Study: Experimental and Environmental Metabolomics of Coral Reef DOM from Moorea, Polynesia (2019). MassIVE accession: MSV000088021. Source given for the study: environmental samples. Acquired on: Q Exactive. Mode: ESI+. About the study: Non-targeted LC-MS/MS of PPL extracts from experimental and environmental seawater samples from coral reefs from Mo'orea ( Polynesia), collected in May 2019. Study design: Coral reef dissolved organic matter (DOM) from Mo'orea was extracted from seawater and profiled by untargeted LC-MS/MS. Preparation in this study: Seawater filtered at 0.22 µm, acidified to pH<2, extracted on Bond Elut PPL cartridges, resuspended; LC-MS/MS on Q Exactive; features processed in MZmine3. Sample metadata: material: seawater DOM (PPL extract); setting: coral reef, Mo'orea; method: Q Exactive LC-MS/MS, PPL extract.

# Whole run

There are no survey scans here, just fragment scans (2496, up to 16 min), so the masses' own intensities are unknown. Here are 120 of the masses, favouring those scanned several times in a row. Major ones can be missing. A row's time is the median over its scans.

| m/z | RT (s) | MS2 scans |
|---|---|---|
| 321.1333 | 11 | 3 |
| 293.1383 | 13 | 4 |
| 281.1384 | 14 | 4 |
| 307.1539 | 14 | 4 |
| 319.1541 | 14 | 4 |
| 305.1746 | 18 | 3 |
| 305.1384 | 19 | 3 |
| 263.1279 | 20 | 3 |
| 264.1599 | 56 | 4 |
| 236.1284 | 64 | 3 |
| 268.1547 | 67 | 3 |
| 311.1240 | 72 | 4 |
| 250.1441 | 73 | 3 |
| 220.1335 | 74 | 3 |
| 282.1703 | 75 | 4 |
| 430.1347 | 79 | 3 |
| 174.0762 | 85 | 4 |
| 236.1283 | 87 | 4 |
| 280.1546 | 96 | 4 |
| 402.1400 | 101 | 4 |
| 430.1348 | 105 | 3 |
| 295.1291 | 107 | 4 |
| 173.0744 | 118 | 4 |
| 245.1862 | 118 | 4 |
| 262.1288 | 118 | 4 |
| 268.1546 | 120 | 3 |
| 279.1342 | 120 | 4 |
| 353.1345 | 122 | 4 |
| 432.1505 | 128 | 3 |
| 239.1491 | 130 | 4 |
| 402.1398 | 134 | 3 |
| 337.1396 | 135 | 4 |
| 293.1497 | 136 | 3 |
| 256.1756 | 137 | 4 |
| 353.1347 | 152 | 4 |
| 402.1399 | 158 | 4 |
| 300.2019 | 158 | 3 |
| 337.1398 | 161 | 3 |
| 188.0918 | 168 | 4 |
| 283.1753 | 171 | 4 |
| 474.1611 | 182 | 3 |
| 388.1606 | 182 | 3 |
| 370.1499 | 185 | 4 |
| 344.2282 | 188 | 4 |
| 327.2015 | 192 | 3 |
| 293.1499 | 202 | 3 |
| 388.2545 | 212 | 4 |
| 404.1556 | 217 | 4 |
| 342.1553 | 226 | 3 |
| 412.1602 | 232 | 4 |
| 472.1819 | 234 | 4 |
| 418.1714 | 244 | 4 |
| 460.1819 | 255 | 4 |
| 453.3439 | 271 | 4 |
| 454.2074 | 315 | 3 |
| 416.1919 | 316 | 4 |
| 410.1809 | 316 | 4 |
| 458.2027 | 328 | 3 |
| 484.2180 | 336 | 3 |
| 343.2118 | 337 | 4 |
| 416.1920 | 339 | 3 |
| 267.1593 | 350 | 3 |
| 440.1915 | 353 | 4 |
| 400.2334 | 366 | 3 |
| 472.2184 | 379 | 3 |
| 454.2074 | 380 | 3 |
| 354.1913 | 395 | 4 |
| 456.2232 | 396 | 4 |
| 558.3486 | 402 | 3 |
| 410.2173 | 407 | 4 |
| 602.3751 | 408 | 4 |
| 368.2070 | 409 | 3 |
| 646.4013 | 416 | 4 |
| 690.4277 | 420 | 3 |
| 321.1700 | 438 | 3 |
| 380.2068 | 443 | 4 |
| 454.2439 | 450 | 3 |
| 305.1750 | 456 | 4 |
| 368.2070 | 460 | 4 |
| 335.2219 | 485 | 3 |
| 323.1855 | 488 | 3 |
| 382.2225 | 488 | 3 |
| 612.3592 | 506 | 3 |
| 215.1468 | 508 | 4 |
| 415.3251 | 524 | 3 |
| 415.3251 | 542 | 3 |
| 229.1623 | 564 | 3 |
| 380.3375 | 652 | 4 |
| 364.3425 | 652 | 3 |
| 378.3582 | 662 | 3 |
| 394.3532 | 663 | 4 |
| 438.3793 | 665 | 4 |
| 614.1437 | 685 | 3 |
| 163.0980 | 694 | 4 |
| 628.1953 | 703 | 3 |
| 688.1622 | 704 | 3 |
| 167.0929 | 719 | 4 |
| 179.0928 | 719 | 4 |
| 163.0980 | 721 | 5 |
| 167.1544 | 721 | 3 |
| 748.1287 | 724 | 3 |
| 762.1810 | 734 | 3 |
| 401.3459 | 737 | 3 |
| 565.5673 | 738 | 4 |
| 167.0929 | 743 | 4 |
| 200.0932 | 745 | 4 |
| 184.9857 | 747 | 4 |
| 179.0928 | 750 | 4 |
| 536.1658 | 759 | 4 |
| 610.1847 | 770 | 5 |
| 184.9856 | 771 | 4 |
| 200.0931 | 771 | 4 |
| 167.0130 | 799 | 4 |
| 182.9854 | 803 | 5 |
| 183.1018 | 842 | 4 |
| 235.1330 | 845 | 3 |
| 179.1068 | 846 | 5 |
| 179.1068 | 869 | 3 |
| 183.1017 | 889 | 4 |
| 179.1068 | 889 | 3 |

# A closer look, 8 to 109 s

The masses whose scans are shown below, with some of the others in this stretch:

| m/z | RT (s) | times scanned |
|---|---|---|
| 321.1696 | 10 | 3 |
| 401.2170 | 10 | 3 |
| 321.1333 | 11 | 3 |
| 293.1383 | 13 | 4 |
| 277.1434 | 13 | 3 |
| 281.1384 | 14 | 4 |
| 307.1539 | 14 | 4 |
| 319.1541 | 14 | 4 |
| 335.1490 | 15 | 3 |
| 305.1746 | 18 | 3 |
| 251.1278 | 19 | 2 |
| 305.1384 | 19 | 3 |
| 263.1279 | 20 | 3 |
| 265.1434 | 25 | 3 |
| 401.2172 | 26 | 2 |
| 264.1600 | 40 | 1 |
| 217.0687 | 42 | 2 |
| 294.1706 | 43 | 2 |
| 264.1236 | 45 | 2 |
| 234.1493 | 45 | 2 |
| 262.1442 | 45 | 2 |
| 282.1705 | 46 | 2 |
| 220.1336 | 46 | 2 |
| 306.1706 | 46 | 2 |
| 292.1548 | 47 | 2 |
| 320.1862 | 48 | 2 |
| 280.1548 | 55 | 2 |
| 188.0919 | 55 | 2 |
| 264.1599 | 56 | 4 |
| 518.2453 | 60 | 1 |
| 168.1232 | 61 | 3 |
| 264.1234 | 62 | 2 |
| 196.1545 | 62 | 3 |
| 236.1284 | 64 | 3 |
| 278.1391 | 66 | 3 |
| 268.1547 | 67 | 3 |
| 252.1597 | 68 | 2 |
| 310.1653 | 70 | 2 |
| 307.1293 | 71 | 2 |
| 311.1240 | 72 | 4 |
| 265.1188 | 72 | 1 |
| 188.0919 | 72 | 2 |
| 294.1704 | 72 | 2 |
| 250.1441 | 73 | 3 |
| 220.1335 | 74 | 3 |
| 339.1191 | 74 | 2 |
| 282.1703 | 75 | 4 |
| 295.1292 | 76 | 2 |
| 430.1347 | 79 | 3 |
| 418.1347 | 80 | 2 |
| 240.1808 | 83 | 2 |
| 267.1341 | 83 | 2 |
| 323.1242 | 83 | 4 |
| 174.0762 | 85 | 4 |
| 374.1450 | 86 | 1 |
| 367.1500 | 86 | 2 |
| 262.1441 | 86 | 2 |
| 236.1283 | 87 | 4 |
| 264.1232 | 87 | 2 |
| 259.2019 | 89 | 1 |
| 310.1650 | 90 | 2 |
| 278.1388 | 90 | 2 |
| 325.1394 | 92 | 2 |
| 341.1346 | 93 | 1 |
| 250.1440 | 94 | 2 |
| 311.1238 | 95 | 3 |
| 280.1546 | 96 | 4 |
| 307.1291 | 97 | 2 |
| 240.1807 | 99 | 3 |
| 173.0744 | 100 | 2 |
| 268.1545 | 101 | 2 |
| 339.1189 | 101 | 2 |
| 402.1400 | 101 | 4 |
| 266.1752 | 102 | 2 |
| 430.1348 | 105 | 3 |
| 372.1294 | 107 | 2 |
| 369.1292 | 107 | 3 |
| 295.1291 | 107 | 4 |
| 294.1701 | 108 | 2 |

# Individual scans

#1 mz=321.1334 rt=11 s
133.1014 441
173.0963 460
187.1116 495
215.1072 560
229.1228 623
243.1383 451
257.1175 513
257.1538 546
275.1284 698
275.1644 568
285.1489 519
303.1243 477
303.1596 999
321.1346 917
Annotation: Losses from the precursor: CH2O2 to 275.1284, CH2O2 + H2O to 257.1175. Assigned product ions: 275.1284 C16H19O4+, 229.1228 C15H17O2+. Ion C17H21O6+, likely [M+H]+ of C17H20O6; structure open.

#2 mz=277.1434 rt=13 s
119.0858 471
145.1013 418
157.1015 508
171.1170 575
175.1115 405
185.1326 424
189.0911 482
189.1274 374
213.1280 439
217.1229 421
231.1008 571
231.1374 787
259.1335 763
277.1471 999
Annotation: Losses from the precursor: H2O to 259.1335, CH2O2 to 231.1374, C2H6O to 231.1008, CH2O2 + H2O to 213.1280. Small ions: 171.1170 C13H15+, 157.1015 C12H13+, 145.1013 C11H13+, 119.0858 C9H11+. No confident formula. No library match.

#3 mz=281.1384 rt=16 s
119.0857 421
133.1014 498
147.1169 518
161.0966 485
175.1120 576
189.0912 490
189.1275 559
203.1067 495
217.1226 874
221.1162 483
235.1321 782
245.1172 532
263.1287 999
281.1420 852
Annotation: Losses from the precursor: H2O to 263.1287, 2 H2O to 245.1172, CH2O2 to 235.1321, CH2O2 + H2O to 217.1226. Small ions: 147.1169 C11H15+, 133.1014 C10H13+, 119.0857 C9H11+. No confident formula. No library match.

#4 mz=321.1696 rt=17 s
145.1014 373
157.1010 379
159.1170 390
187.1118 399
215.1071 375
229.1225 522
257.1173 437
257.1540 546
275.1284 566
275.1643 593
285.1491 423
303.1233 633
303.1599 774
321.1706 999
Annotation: Losses from the precursor: H2O to 303.1599, CH2O2 to 275.1643, C2H6O to 275.1284, CH2O2 + H2O to 257.1540. Fragment formulas: 303.1599 C18H23O4+, 275.1643 C17H23O3+, 275.1284 C16H19O4+, 257.1540 C17H21O2+. Ion C18H25O5+, likely [M+H]+ of C18H24O5; structure open.

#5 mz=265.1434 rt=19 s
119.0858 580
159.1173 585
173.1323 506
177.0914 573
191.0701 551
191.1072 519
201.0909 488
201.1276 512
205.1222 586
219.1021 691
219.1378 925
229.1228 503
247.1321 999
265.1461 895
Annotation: Losses from the precursor: H2O to 247.1321, CH2O2 to 219.1378, C2H6O to 219.1021, C2H4O2 to 205.1222. Small ions: 173.1323 C13H17+, 159.1173 C12H15+, 119.0858 C9H11+. No confident formula. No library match.

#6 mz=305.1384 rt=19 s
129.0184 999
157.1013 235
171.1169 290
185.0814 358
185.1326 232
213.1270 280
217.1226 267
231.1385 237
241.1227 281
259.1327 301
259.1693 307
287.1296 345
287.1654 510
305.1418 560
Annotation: Losses from the precursor: CH2O2 to 259.1327, CH2O2 + H2O to 241.1227, C2H2O3 to 231.1385. Small ions: 171.1169 C13H15+, 157.1013 C12H13+, 129.0184 C5H5O4+. No confident formula. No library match.

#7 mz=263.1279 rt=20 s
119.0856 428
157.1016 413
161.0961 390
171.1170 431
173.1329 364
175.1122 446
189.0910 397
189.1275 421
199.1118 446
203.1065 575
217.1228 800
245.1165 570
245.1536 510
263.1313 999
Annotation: Losses from the precursor: H2O to 245.1165, CH2O2 to 217.1228, C2H4O2 to 203.1065, CH2O2 + H2O to 199.1118. Small ions: 173.1329 C13H17+, 171.1170 C13H15+, 157.1016 C12H13+, 119.0856 C9H11+. No confident formula. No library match.

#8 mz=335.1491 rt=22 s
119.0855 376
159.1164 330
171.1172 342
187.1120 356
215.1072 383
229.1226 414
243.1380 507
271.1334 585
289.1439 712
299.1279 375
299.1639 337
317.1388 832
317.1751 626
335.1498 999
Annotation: Losses from the precursor: H2O to 317.1388, 2 H2O to 299.1279, CH2O2 to 289.1439, CH2O2 + H2O to 271.1334. Fragment formulas: 317.1388 C18H21O5+, 289.1439 C17H21O4+, 271.1334 C17H19O3+. Ion C18H23O6+, likely [M+H]+ of C18H22O6; structure open.

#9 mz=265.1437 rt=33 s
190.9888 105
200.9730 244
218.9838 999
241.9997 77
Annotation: Ion formula C15H21O4+; adduct and structure open. A better scan would help confirm this. Much of the strong signal is not assigned to this ion.

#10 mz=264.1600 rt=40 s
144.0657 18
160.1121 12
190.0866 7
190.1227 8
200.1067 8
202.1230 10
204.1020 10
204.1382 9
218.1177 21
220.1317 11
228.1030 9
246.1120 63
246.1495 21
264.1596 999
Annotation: Losses from the precursor: H2O to 246.1495, C2H6O to 218.1177, C2H4O2 to 204.1382. Ion formula C15H22NO3+; adduct and structure open.

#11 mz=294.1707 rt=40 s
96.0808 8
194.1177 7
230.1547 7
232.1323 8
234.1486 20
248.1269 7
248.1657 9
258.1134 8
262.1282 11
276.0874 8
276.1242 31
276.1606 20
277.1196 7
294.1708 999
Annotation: Losses from the precursor: H2O to 276.1606, CH2O2 to 248.1657, C2H4O2 to 234.1486, CH2O2 + H2O to 230.1547. Tentative composition C16H24NO4+.

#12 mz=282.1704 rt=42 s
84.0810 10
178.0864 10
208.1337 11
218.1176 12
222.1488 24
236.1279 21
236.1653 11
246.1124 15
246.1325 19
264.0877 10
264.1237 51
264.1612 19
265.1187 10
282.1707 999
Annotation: Losses from the precursor: CH2O2 to 236.1653, C2H6O to 236.1279, C2H4O2 to 222.1488. Fragment formulas: 236.1279 C13H18NO3+, 222.1488 C13H20NO2+, 218.1176 C13H16NO2+. Tentative composition C15H24NO4+.

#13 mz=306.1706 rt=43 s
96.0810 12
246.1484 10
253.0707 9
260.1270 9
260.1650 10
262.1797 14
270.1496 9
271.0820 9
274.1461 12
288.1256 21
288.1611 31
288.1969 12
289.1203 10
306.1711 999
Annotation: Losses from the precursor: H2O to 288.1611, CO2 to 262.1797, CH2O2 to 260.1650, C2H4O2 to 246.1484. Assigned product ions: 262.1797 C16H24NO2+, 260.1650 C16H22NO2+, 246.1484 C15H20NO2+, 96.0810 C6H10N+. Ion formula C17H24NO4+; adduct and structure open.

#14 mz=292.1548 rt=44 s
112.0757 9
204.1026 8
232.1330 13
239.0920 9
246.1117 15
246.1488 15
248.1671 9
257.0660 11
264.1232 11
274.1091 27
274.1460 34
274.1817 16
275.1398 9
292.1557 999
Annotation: Losses from the precursor: C2H4 to 264.1232, CH2O2 to 246.1488, C2H4O2 to 232.1330. Ion formula C16H22NO4+; adduct and structure open. A better scan would help confirm this.

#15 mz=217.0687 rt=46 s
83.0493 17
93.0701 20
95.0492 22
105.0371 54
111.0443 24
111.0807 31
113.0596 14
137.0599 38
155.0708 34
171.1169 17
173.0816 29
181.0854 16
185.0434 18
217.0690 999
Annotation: Losses from the precursor: CH4O to 185.0434. Assigned product ions: 111.0443 C6H7O2+, 95.0492 C6H7O+. Ion C7H14NaO6+, likely [M+Na]+ of C7H14O6; structure open.

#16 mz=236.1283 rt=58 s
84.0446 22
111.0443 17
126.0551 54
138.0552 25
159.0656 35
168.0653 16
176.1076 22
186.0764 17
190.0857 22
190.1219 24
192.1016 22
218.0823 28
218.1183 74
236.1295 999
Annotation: Ion formula C13H18NO3+; adduct and structure open.

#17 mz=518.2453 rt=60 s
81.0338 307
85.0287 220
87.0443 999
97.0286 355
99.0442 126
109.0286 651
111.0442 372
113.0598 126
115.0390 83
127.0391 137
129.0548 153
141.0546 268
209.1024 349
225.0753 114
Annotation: Assigned product ions: 111.0442 C6H7O2+, 109.0286 C6H5O2+, 97.0286 C5H5O2+, 87.0443 C4H7O2+. Ion C20H40NO14+, likely [M+NH4]+ of C20H36O14; structure open. Likely class: Organooxygen compounds.

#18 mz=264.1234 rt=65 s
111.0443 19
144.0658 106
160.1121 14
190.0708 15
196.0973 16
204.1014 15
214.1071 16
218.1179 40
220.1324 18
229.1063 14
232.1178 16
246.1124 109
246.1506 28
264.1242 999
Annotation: Assigned product ions: 246.1124 C14H16NO3+, 218.1179 C13H16NO2+, 144.0658 C6H10NO3+, 111.0443 C6H7O2+. Ion formula C14H18NO4+; adduct and structure open.

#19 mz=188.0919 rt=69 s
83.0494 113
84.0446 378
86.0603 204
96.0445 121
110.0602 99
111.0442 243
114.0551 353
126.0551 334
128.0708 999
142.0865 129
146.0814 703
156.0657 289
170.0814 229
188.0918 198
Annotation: Assigned ions: 146.0814 C6H12NO3+, 128.0708 C6H10NO2+, 114.0551 C5H8NO2+, 84.0446 C4H6NO+. Ion formula C8H14NO4+; adduct and structure open. Likely class: Organooxygen compounds.

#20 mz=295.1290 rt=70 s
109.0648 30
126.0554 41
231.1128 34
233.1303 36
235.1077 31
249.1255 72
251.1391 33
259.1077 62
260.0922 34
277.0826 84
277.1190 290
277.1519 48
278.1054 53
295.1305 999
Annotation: Ion formula C14H19N2O5+; adduct and structure open.

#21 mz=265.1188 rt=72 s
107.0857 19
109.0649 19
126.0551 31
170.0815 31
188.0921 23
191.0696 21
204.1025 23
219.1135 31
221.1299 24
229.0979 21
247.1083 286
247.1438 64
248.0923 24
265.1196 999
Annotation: Assigned product ions: 247.1083 C13H15N2O3+, 126.0551 C6H8NO2+. Ion formula C13H17N2O4+; adduct and structure open.

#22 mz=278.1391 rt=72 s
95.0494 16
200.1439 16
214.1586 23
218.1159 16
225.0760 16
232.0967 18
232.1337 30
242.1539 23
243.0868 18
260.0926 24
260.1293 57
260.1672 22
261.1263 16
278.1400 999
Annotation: Peaks explained: 260.1293 C15H18NO3+, 232.1337 C14H18NO2+, 232.0967 C13H14NO3+. Ion formula C15H20NO4+; adduct and structure open.
Structure candidates for C15H19NO4 [M+H]+, most likely first:
- 2-[(4-methoxyphenyl)carbamoyl]cyclohexane-1-carboxylic acid, COc1ccc(NC(=O)C2CCCCC2C(=O)O)cc1: 0.13
- none of these: 0.87

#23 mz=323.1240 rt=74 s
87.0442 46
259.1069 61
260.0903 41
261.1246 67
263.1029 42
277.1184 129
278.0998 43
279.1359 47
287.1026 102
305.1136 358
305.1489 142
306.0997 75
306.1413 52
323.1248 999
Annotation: Ion formula C15H19N2O6+; adduct and structure open.

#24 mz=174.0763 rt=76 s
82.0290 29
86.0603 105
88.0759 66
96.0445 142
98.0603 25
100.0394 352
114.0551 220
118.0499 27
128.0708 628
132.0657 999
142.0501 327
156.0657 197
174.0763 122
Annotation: Ion C7H12NO4+, likely [M+H]+ of C7H11NO4; structure open. Likely class: Carboxylic acids and derivatives.

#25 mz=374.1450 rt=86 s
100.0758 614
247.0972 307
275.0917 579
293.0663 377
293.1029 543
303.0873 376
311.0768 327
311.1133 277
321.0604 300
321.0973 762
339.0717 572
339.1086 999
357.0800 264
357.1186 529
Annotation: Peaks explained: 357.1186 C16H21O9+, 339.1086 C16H19O8+, 321.0973 C16H17O7+, 293.1029 C15H17O6+, 293.0663 C14H13O7+, 275.0917 C15H15O5+. Ion formula C16H24NO9+; adduct and structure open.

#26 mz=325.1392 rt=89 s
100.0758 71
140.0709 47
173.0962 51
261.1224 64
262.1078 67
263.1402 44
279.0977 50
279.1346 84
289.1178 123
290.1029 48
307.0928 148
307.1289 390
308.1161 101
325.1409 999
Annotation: Ion formula C15H21N2O6+; adduct and structure open.

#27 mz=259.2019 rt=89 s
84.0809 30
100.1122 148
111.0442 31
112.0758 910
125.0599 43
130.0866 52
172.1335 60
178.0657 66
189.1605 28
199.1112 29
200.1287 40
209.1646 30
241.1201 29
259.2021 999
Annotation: Ion formula C13H27N2O3+; adduct and structure open.

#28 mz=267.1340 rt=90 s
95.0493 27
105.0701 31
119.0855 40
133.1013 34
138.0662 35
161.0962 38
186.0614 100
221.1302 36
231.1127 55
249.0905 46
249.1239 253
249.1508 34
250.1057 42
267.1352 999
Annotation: Ion formula C13H19N2O4+; adduct and structure open.

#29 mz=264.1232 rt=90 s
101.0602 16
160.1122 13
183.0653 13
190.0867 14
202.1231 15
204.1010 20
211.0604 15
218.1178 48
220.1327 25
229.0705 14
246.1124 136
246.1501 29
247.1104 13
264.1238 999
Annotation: Assigned product ions: 246.1124 C14H16NO3+, 220.1327 C13H18NO2+, 218.1178 C13H16NO2+, 202.1231 C13H16NO+, 190.0867 C11H12NO2+, 101.0602 C5H9O2+. Ion formula C14H18NO4+; adduct and structure open.

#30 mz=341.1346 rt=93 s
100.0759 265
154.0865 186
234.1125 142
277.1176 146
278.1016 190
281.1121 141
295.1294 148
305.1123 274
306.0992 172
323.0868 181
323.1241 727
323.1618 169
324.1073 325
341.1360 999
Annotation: Assigned product ions: 324.1073 C15H18NO7+, 323.1241 C15H19N2O6+, 154.0865 C8H12NO2+, 100.0759 C5H10NO+. Ion formula C15H21N2O7+; adduct and structure open.

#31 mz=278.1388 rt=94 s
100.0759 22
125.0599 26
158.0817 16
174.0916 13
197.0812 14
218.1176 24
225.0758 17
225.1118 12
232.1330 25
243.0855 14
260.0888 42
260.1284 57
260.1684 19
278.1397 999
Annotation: Assigned product ions: 260.1284 C15H18NO3+, 232.1330 C14H18NO2+, 218.1176 C13H16NO2+, 158.0817 C7H12NO3+, 125.0599 C7H9O2+, 100.0759 C5H10NO+. Ion formula C15H20NO4+; adduct and structure open.

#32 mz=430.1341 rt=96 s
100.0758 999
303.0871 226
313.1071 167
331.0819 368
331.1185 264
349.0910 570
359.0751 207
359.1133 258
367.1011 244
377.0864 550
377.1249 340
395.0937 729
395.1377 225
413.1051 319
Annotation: Ion formula C18H24NO11+; adduct and structure open.

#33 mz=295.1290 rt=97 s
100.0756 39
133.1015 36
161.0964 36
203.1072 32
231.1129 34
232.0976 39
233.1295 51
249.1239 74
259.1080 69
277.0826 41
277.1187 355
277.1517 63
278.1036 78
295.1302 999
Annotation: Ion formula C14H19N2O5+; adduct and structure open.

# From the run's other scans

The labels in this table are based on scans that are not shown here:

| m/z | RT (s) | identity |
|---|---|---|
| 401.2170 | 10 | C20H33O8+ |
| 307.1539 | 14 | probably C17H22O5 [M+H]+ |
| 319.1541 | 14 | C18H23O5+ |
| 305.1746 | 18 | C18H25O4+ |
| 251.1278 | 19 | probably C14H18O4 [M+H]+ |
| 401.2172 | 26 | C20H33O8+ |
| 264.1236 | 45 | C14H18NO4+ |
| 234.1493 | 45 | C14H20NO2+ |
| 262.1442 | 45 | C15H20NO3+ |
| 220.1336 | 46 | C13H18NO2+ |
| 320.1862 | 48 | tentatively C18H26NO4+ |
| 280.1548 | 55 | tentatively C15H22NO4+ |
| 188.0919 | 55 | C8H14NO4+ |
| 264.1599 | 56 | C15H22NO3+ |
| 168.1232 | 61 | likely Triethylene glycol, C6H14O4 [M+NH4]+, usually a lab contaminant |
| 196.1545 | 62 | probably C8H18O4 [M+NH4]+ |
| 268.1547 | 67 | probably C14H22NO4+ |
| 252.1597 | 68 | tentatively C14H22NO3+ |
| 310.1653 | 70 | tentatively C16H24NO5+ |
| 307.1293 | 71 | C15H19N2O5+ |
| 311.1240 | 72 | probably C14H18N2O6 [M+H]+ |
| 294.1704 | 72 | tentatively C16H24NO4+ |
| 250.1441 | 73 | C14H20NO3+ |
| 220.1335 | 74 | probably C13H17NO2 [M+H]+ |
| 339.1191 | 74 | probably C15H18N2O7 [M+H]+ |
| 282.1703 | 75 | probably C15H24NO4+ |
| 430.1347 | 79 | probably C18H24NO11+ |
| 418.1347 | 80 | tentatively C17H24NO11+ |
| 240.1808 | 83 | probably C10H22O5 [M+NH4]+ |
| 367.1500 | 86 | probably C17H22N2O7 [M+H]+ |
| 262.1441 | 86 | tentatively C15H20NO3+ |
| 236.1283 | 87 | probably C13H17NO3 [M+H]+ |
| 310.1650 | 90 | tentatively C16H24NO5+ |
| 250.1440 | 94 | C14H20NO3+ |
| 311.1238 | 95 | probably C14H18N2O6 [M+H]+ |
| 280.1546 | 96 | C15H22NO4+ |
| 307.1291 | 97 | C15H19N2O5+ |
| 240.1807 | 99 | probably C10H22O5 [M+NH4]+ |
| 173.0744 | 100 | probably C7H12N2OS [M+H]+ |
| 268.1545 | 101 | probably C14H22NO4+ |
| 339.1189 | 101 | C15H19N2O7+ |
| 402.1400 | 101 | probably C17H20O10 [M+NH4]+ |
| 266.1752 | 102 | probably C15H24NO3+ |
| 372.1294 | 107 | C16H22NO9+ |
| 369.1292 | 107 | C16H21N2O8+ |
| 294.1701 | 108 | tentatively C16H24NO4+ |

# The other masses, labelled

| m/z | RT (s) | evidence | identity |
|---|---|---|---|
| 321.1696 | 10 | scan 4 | probably C18H24O5 [M+H]+ |
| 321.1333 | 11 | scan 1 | probably C17H20O6 [M+H]+ |
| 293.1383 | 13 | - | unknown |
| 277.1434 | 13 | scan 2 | unknown |
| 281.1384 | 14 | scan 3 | unknown |
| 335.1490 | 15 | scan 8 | probably C18H22O6 [M+H]+ |
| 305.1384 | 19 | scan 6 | unknown |
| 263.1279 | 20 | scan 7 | unknown |
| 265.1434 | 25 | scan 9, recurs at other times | probably C15H21O4+ (the spectrum may be mixed) (perhaps background, or a peak's tail) |
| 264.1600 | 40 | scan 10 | C15H22NO3+ |
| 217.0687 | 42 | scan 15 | probably C7H14O6 [M+Na]+ |
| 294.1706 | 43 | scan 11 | tentatively C16H24NO4+ |
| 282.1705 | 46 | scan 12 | tentatively C15H24NO4+ |
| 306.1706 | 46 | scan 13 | probably C17H24NO4+ |
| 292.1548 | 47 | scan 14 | probably C16H22NO4+ |
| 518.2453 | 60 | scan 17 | probably C20H36O14 [M+NH4]+ |
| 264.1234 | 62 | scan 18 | C14H18NO4+ |
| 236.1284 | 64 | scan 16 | C13H18NO3+ |
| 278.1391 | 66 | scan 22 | C15H20NO4+ |
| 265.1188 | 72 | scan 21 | C13H17N2O4+ |
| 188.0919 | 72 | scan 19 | C8H14NO4+ |
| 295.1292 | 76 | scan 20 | C14H19N2O5+ |
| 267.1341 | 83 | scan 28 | C13H19N2O4+ |
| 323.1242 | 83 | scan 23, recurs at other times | C15H19N2O6+ (perhaps background, or a peak's tail) |
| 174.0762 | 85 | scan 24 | probably C7H11NO4 [M+H]+ |
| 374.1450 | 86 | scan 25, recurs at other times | C16H24NO9+ (perhaps background, or a peak's tail) |
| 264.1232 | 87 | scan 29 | C14H18NO4+ |
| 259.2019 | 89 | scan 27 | C13H27N2O3+ |
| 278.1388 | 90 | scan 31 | C15H20NO4+ |
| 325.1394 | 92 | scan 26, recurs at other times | C15H21N2O6+ (perhaps background, or a peak's tail) |
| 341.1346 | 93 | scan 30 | C15H21N2O7+ |
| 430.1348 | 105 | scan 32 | C18H24NO11+ |
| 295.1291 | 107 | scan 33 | C14H19N2O5+ |